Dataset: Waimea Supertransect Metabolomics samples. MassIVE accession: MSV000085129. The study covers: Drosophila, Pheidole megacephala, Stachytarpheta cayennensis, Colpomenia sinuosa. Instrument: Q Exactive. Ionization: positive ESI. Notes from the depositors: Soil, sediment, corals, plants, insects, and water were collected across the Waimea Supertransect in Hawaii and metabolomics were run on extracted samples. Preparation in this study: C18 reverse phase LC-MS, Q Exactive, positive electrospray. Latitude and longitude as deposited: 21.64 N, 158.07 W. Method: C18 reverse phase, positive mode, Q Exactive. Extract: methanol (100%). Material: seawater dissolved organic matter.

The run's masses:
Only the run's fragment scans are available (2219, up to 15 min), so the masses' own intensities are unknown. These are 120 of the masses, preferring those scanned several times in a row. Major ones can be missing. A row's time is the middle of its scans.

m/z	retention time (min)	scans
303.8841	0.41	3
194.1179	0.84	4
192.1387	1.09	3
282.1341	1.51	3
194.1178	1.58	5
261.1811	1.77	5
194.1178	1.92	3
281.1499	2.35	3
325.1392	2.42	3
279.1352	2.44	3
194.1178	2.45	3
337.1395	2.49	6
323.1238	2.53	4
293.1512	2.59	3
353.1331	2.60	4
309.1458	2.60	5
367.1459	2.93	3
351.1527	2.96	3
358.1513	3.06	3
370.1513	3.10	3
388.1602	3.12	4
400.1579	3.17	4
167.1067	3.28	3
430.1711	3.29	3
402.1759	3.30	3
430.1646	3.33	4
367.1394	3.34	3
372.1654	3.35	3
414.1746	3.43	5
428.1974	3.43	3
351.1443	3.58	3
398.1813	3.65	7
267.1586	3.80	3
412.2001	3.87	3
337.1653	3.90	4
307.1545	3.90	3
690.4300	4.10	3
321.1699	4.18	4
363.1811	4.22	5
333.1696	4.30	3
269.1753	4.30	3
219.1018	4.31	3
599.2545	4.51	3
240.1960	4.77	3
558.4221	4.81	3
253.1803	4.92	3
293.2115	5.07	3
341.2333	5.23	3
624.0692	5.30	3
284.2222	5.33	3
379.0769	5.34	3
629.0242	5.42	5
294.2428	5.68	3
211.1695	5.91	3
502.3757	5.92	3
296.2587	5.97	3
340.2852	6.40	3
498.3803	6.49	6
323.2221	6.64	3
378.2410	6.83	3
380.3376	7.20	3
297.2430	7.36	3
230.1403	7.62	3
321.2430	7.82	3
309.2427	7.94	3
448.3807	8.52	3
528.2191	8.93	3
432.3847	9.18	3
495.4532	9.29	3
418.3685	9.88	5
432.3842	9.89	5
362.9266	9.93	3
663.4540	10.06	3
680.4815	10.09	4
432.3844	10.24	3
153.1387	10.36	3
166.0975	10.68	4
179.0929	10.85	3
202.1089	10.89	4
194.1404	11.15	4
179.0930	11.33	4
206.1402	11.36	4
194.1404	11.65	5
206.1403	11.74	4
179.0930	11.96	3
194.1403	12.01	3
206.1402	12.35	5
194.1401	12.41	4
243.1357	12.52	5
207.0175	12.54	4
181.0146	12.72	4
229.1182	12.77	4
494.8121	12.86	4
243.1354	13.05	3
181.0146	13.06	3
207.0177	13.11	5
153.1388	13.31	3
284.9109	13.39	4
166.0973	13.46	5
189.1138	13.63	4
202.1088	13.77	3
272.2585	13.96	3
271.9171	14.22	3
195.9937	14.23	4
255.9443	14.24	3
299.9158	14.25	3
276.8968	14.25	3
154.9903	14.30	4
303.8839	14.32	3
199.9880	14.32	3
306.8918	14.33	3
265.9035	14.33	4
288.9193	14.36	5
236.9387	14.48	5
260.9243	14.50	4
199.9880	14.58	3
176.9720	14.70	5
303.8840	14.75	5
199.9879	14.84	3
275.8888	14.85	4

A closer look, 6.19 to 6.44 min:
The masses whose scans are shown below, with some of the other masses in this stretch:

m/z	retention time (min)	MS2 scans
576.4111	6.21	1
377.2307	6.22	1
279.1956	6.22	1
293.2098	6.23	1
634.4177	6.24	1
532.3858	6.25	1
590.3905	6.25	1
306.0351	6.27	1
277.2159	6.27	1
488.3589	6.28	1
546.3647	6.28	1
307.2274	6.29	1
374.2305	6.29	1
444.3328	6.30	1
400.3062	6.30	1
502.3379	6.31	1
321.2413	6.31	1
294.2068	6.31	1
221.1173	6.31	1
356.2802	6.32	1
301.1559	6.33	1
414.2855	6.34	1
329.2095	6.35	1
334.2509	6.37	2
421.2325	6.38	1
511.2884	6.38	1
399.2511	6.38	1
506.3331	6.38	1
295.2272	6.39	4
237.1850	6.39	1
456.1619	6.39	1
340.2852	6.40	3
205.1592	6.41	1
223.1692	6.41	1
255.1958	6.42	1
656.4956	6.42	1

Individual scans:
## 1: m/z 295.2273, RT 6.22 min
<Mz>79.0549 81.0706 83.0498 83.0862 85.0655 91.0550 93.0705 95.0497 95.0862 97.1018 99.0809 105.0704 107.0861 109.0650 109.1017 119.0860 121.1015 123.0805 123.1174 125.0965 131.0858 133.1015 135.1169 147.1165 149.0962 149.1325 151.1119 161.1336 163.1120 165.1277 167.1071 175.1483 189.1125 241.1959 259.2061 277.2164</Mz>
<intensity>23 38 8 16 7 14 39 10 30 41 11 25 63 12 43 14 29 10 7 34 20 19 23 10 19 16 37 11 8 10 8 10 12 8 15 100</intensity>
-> Ion formula C18H31O3+; adduct and structure open.
Peaks: m/z 79.0549 C6H7+; m/z 81.0706 C6H9+; m/z 83.0498 C5H7O+; m/z 83.0862 C6H11+; m/z 85.0655 C5H9O+; m/z 91.0550 C7H7+; m/z 93.0705 C7H9+; m/z 95.0497 C6H7O+; m/z 95.0862 C7H11+; m/z 97.1018 C7H13+; m/z 99.0809 C6H11O+; m/z 105.0704 C8H9+; m/z 107.0861 C8H11+; m/z 109.0650 C7H9O+; m/z 109.1017 C8H13+; m/z 119.0860 C9H11+; m/z 121.1015 C9H13+; m/z 123.0805 C8H11O+; m/z 123.1174 C9H15+; m/z 125.0965 C8H13O+; m/z 131.0858 C10H11+; m/z 133.1015 C10H13+; m/z 135.1169 C10H15+; m/z 147.1165 C11H15+; m/z 149.0962 C10H13O+; m/z 149.1325 C11H17+; m/z 151.1119 C10H15O+; m/z 161.1336 C12H17+; m/z 163.1120 C11H15O+; m/z 165.1277 C11H17O+; m/z 167.1071 C10H15O2+; m/z 175.1483 C13H19+; m/z 241.1959 C18H25+ (loss of 3 H2O); m/z 259.2061 C18H27O+ (loss of 2 H2O); m/z 277.2164 C18H29O2+ (loss of H2O)

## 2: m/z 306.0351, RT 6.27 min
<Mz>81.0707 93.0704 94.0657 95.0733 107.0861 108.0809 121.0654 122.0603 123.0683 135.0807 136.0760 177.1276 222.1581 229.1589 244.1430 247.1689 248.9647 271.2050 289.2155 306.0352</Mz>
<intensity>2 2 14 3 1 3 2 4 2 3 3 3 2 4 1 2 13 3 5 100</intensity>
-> Small ions: 94.0657 C6H8N+, 93.0704 C7H9+, 81.0707 C6H9+.

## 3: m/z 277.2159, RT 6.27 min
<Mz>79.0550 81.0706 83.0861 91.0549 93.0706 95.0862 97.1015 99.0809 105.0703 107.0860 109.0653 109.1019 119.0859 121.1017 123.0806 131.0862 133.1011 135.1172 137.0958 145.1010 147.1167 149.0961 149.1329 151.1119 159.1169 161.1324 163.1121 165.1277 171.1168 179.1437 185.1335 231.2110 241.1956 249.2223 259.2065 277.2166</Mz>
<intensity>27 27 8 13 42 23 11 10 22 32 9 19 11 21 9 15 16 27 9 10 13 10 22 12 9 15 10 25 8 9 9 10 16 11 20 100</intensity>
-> Ion formula C18H29O2+; adduct and structure open. Possibly formed in the source.
Peaks: m/z 79.0550 C6H7+; m/z 81.0706 C6H9+; m/z 83.0861 C6H11+; m/z 91.0549 C7H7+; m/z 93.0706 C7H9+; m/z 95.0862 C7H11+; m/z 97.1015 C7H13+; m/z 99.0809 C6H11O+; m/z 105.0703 C8H9+; m/z 107.0860 C8H11+; m/z 109.0653 C7H9O+; m/z 109.1019 C8H13+; m/z 119.0859 C9H11+; m/z 121.1017 C9H13+; m/z 123.0806 C8H11O+; m/z 131.0862 C10H11+; m/z 133.1011 C10H13+; m/z 135.1172 C10H15+; m/z 137.0958 C9H13O+; m/z 145.1010 C11H13+; m/z 147.1167 C11H15+; m/z 149.0961 C10H13O+; m/z 149.1329 C11H17+; m/z 151.1119 C10H15O+; m/z 159.1169 C12H15+; m/z 161.1324 C12H17+; m/z 163.1121 C11H15O+; m/z 165.1277 C11H17O+; m/z 179.1437 C12H19O+ (loss of C6H10O); m/z 231.2110 C17H27+ (loss of CH2O2); m/z 241.1956 C18H25+ (loss of 2 H2O); m/z 249.2223 C17H29O+ (loss of CO); m/z 259.2065 C18H27O+ (loss of H2O); m/z 277.2166 C18H29O2+ precursor

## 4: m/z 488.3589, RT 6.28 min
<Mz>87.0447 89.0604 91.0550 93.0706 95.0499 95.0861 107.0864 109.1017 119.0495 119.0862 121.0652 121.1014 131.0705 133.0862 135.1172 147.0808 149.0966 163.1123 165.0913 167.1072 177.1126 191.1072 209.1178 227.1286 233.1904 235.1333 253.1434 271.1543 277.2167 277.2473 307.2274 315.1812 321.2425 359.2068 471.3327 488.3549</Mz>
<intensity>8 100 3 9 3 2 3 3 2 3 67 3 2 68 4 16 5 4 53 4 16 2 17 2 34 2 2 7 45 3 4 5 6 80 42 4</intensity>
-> Likely CC(C)(C)CC(C)(C)c1ccc(OCCOCCOCCOCCOCCOCCO)cc1 (C26H46O7, [M+NH4]+). Class: Benzene and substituted derivatives.
Structure candidates for C26H46O7 [M+NH4]+, most likely first: 0.77 CC(C)(C)CC(C)(C)c1ccc(OCCOCCOCCOCCOCCOCCO)cc1; 0.23 something else
Peaks: m/z 87.0447 C4H7O2+; m/z 93.0706 C7H9+; m/z 121.0652 C8H9O+; m/z 147.0808 C10H11O+; m/z 149.0966 C10H13O+; m/z 163.1123 C11H15O+; m/z 165.0913 C10H13O2+; m/z 209.1178 C12H17O3+; m/z 233.1904 C16H25O+ (*CCOc1ccc(C(C)(C)CC(C)(C)C)cc1); m/z 271.1543 C14H23O5+; m/z 315.1812 C16H27O6+; m/z 359.2068 C18H31O7+ (*c1ccc(OCCOCCOCCOCCOCCOCCO)cc1); m/z 471.3327 C26H47O7+ (loss of NH3); m/z 488.3549 C26H50NO7+ precursor

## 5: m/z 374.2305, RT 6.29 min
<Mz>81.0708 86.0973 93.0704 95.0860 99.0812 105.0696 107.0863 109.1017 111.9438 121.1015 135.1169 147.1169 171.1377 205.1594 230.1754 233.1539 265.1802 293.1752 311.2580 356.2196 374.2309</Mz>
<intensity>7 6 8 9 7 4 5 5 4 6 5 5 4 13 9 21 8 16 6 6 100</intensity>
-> Formula candidates: C20H33NNaO4+ 0.10. Small ions: 147.1169 C11H15+, 135.1169 C10H15+, 121.1015 C9H13+, 109.1017 C8H13+, 107.0863 C8H11+, 99.0812 C6H11O+, 95.0860 C7H11+, 93.0704 C7H9+, 86.0973 C5H12N+, 81.0708 C6H9+.

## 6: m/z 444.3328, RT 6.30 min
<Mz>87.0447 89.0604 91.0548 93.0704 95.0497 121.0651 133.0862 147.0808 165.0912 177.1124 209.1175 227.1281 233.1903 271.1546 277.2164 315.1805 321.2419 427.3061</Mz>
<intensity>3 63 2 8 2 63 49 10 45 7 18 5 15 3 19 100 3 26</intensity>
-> Likely CC(C)(C)CC(C)(C)c1ccc(OCCOCCOCCOCCOCCO)cc1 (C24H42O6, [M+NH4]+). Class: Benzene and substituted derivatives.
Structure candidates for C24H42O6 [M+NH4]+, most likely first: 0.76 CC(C)(C)CC(C)(C)c1ccc(OCCOCCOCCOCCOCCO)cc1; 0.24 something else
Peaks: m/z 93.0704 C7H9+; m/z 121.0651 C8H9O+; m/z 147.0808 C10H11O+; m/z 165.0912 C10H13O2+; m/z 209.1175 C12H17O3+; m/z 227.1281 C12H19O4+; m/z 233.1903 C16H25O+ (*CCOc1ccc(C(C)(C)CC(C)(C)C)cc1); m/z 315.1805 C16H27O6+ (*c1ccc(OCCOCCOCCOCCOCCO)cc1); m/z 427.3061 C24H43O6+ (loss of NH3)

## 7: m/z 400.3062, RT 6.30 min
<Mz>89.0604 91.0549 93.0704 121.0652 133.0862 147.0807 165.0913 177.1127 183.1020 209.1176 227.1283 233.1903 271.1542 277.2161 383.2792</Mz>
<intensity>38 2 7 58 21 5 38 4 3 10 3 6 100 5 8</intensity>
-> Likely Triton X-45(n=4), CC(C)(C)CC(C)(C)c1ccc(OCCOCCOCCOCCO)cc1 (C22H38O5, [M+NH4]+). Class: Benzene and substituted derivatives.
Structure candidates for C22H38O5 [M+NH4]+, most likely first: 0.79 Triton X-45(n=4), CC(C)(C)CC(C)(C)c1ccc(OCCOCCOCCOCCO)cc1; 0.21 something else
Peaks: m/z 93.0704 C7H9+; m/z 121.0652 C8H9O+; m/z 147.0807 C10H11O+; m/z 165.0913 C10H13O2+; m/z 209.1176 C12H17O3+; m/z 271.1542 C14H23O5+ (*c1ccc(OCCOCCOCCOCCO)cc1)

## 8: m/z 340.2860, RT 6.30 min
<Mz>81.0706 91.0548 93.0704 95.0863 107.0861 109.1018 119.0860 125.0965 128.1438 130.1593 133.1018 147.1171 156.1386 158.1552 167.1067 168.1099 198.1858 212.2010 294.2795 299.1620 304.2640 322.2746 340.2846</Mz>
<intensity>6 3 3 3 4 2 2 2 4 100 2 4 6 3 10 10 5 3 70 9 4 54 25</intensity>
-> C20H38NO3+; most likely C20H37NO3 as [M+H]+. No structure assigned.
Peaks: m/z 81.0706 C6H9+; m/z 107.0861 C8H11+; m/z 128.1438 C8H18N+; m/z 130.1593 C8H20N+; m/z 156.1386 C9H18NO+; m/z 167.1067 C10H15O2+; m/z 198.1858 C12H24NO+; m/z 294.2795 C19H36NO+ (loss of CH2O2); m/z 304.2640 C20H34NO+ (loss of 2 H2O); m/z 322.2746 C20H36NO2+ (loss of H2O); m/z 340.2846 C20H38NO3+ precursor

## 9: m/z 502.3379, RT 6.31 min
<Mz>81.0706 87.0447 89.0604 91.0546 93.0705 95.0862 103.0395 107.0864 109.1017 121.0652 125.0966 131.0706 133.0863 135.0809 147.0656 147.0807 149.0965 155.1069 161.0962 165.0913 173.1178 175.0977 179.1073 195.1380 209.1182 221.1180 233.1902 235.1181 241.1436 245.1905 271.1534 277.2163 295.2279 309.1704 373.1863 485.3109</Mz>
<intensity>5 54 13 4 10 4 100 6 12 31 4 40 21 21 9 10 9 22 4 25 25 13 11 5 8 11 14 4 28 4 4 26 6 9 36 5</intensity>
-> [M+NH4]+ of C26H44O8; best candidate, uncertain: CC(C)(C)CC(C)(C)c1ccc(OCCOCCOCCOCCOCCOCC(=O)O)cc1.
Structure candidates for C26H44O8 [M+NH4]+, most likely first: 0.58 CC(C)(C)CC(C)(C)c1ccc(OCCOCCOCCOCCOCCOCC(=O)O)cc1; 0.12 CCCCCCCCc1ccc(OCCOCCOCCOCCOCCOCC(=O)O)cc1; 0.03 CCCCCC(C)(C)c1ccc(OCCOCCOCCOCCOCCOCC(=O)O)cc1; 0.27 something else
Peaks: m/z 81.0706 C6H9+; m/z 87.0447 C4H7O2+; m/z 89.0604 C4H9O2+; m/z 91.0546 C7H7+; m/z 93.0705 C7H9+; m/z 95.0862 C7H11+; m/z 103.0395 C4H7O3+; m/z 107.0864 C8H11+; m/z 109.1017 C8H13+; m/z 121.0652 C8H9O+; m/z 125.0966 C8H13O+; m/z 131.0706 C6H11O3+; m/z 133.0863 C6H13O3+; m/z 135.0809 C9H11O+; m/z 147.0656 C6H11O4+; m/z 147.0807 C10H11O+; m/z 149.0965 C10H13O+; m/z 155.1069 C9H15O2+; m/z 165.0913 C10H13O2+; m/z 173.1178 C9H17O3+; m/z 175.0977 C8H15O4+; m/z 179.1073 C11H15O2+; m/z 195.1380 C12H19O2+; m/z 209.1182 C12H17O3+; m/z 221.1180 C13H17O3+; m/z 233.1902 C16H25O+; m/z 235.1181 C10H19O6+; m/z 241.1436 C13H21O4+; m/z 245.1905 C17H25O+; m/z 277.2163 C18H29O2+; m/z 295.2279 C18H31O3+; m/z 373.1863 C18H29O8+

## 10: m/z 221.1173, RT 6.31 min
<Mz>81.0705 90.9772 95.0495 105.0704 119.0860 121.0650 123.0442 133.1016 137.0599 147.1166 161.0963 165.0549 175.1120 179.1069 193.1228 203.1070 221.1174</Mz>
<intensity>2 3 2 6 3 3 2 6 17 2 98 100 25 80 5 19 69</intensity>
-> Ion formula C13H17O3+; adduct and structure open.
Peaks: m/z 105.0704 C8H9+; m/z 133.1016 C10H13+ (loss of C3H4O3); m/z 137.0599 C8H9O2+ (loss of C5H8O); m/z 161.0963 C11H13O+ (loss of C2H4O2); m/z 165.0549 C9H9O3+ (loss of C4H8); m/z 175.1120 C12H15O+ (loss of CH2O2); m/z 179.1069 C11H15O2+ (loss of C2H2O); m/z 193.1228 C12H17O2+ (loss of CO); m/z 203.1070 C13H15O2+ (loss of H2O); m/z 221.1174 C13H17O3+ precursor

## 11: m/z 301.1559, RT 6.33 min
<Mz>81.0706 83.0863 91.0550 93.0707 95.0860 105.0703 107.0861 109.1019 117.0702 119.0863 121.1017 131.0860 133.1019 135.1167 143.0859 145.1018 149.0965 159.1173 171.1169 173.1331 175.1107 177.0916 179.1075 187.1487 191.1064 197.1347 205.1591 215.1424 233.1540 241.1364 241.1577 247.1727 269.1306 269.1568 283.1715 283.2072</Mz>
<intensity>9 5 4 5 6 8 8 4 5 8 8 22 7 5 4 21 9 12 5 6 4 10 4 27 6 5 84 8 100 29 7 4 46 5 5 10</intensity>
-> Best ion formula, uncertain: C20H22NaO+. This ion alone may not settle the call.

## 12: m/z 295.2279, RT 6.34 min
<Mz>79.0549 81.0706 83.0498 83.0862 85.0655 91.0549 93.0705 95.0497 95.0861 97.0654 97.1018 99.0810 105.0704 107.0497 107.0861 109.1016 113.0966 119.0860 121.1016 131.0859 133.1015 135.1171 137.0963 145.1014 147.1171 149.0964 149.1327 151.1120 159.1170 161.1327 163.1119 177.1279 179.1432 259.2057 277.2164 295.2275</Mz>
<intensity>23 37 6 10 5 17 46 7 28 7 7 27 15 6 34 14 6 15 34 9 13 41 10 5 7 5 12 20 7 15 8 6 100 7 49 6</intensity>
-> Ion formula C18H31O3+; adduct and structure open.
Peaks: m/z 79.0549 C6H7+; m/z 81.0706 C6H9+; m/z 83.0498 C5H7O+; m/z 83.0862 C6H11+; m/z 85.0655 C5H9O+; m/z 91.0549 C7H7+; m/z 93.0705 C7H9+; m/z 95.0497 C6H7O+; m/z 95.0861 C7H11+; m/z 97.0654 C6H9O+; m/z 97.1018 C7H13+; m/z 99.0810 C6H11O+; m/z 105.0704 C8H9+; m/z 107.0497 C7H7O+; m/z 107.0861 C8H11+; m/z 109.1016 C8H13+; m/z 113.0966 C7H13O+; m/z 119.0860 C9H11+; m/z 121.1016 C9H13+; m/z 131.0859 C10H11+; m/z 133.1015 C10H13+; m/z 135.1171 C10H15+; m/z 137.0963 C9H13O+; m/z 145.1014 C11H13+; m/z 147.1171 C11H15+; m/z 149.0964 C10H13O+; m/z 149.1327 C11H17+; m/z 151.1120 C10H15O+; m/z 159.1170 C12H15+; m/z 161.1327 C12H17+; m/z 163.1119 C11H15O+; m/z 177.1279 C12H17O+; m/z 179.1432 C12H19O+; m/z 259.2057 C18H27O+ (loss of 2 H2O); m/z 277.2164 C18H29O2+ (loss of H2O); m/z 295.2275 C18H31O3+ precursor

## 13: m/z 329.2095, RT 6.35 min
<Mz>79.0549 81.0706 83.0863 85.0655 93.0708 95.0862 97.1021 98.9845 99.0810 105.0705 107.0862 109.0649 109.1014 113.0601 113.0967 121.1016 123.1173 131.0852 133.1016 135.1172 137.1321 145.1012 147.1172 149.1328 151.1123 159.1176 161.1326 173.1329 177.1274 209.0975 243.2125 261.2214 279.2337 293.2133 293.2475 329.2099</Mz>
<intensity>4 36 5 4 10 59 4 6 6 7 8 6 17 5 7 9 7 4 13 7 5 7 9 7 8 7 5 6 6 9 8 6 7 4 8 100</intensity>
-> Formula candidates: C19H30NaO3+ 0.10. Small ions: 173.1329 C13H17+, 161.1326 C12H17+, 159.1176 C12H15+, 151.1123 C10H15O+, 149.1328 C11H17+, 147.1172 C11H15+, 145.1012 C11H13+, 135.1172 C10H15+, 133.1016 C10H13+, 123.1173 C9H15+, 121.1016 C9H13+, 113.0967 C7H13O+, 113.0601 C6H9O2+, 109.1014 C8H13+, 109.0649 C7H9O+, 107.0862 C8H11+, 105.0705 C8H9+, 99.0810 C6H11O+, 97.1021 C7H13+, 95.0862 C7H11+, 93.0708 C7H9+, 85.0655 C5H9O+, 83.0863 C6H11+, 81.0706 C6H9+, 79.0549 C6H7+.

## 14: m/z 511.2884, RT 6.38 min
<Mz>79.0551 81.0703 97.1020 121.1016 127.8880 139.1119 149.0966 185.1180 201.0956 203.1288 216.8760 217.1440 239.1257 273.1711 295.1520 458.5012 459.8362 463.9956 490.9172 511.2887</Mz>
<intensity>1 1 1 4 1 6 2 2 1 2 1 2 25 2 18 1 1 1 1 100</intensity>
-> Best ion formula, uncertain: C25H44NaO9+.
Peaks: m/z 81.0703 C6H9+; m/z 97.1020 C7H13+; m/z 121.1016 C9H13+; m/z 139.1119 C9H15O+; m/z 149.0966 C10H13O+; m/z 185.1180 C10H17O3+; m/z 203.1288 C10H19O4+; m/z 217.1440 C11H21O4+; m/z 239.1257 C11H20NaO4+; m/z 273.1711 C14H25O5+; m/z 295.1520 C14H24NaO5+; m/z 511.2887 C25H44NaO9+ precursor

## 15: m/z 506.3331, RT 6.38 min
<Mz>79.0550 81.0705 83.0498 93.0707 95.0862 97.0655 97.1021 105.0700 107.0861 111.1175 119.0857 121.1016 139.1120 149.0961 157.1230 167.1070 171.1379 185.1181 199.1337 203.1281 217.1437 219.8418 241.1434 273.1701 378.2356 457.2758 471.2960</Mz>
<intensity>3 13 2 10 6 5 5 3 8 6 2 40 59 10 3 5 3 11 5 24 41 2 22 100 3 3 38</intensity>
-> Best ion formula, uncertain: C25H48NO9+.
Peaks: m/z 81.0705 C6H9+; m/z 93.0707 C7H9+; m/z 95.0862 C7H11+; m/z 97.0655 C6H9O+; m/z 97.1021 C7H13+; m/z 107.0861 C8H11+; m/z 111.1175 C8H15+; m/z 121.1016 C9H13+; m/z 139.1120 C9H15O+; m/z 149.0961 C10H13O+; m/z 167.1070 C10H15O2+; m/z 185.1181 C10H17O3+; m/z 199.1337 C11H19O3+; m/z 203.1281 C10H19O4+; m/z 217.1437 C11H21O4+; m/z 273.1701 C14H25O5+; m/z 471.2960 C25H43O8+ (loss of H2O + NH3)

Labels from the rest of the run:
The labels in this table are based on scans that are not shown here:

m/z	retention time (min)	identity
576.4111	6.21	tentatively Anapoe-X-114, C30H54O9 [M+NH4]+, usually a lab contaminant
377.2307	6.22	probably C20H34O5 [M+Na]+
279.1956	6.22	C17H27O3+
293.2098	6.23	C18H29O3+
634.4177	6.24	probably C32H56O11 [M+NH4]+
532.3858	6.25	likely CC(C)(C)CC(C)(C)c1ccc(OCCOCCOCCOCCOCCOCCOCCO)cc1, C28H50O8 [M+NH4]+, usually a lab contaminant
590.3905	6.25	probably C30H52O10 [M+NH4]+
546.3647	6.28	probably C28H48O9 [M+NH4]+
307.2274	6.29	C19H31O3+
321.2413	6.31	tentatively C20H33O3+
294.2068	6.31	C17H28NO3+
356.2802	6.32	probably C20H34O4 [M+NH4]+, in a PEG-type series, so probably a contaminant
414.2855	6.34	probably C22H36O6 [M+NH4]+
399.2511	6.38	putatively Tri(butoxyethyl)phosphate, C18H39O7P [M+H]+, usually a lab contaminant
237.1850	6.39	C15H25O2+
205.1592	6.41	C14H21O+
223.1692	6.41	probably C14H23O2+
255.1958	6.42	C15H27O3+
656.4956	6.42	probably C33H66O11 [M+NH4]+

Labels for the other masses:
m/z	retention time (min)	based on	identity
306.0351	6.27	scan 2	unknown
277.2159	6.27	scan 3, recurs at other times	C18H29O2+ (perhaps background, or a peak's tail)
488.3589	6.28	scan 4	likely CC(C)(C)CC(C)(C)c1ccc(OCCOCCOCCOCCOCCOCCO)cc1, C26H46O7 [M+NH4]+, usually a lab contaminant
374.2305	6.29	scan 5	unknown
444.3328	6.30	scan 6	likely CC(C)(C)CC(C)(C)c1ccc(OCCOCCOCCOCCOCCO)cc1, C24H42O6 [M+NH4]+, usually a lab contaminant
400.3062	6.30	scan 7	likely Triton X-45(n=4), C22H38O5 [M+NH4]+, usually a lab contaminant
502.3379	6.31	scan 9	tentatively CC(C)(C)CC(C)(C)c1ccc(OCCOCCOCCOCCOCCOCC(=O)O)cc1, C26H44O8 [M+NH4]+, usually a lab contaminant
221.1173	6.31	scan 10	C13H17O3+
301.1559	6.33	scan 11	tentatively C20H22NaO+
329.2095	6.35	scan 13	unknown
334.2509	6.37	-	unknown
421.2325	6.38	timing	probably [M+Na]+ of the molecule that gives 399.2511 (putatively Tri(butoxyethyl)phosphate), usually a lab contaminant
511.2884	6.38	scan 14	tentatively C25H44NaO9+
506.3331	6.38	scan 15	tentatively C25H48NO9+
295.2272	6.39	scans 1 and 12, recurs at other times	C18H31O3+ (perhaps background, or a peak's tail)
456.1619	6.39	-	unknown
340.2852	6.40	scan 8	probably C20H37NO3 [M+H]+

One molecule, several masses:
- At 6.38 min, 2 masses probably come from one molecule, putatively Tri(butoxyethyl)phosphate (C18H39O7P), usually a lab contaminant: 399.2511 [M+H]+ and 421.2325 [M+Na]+.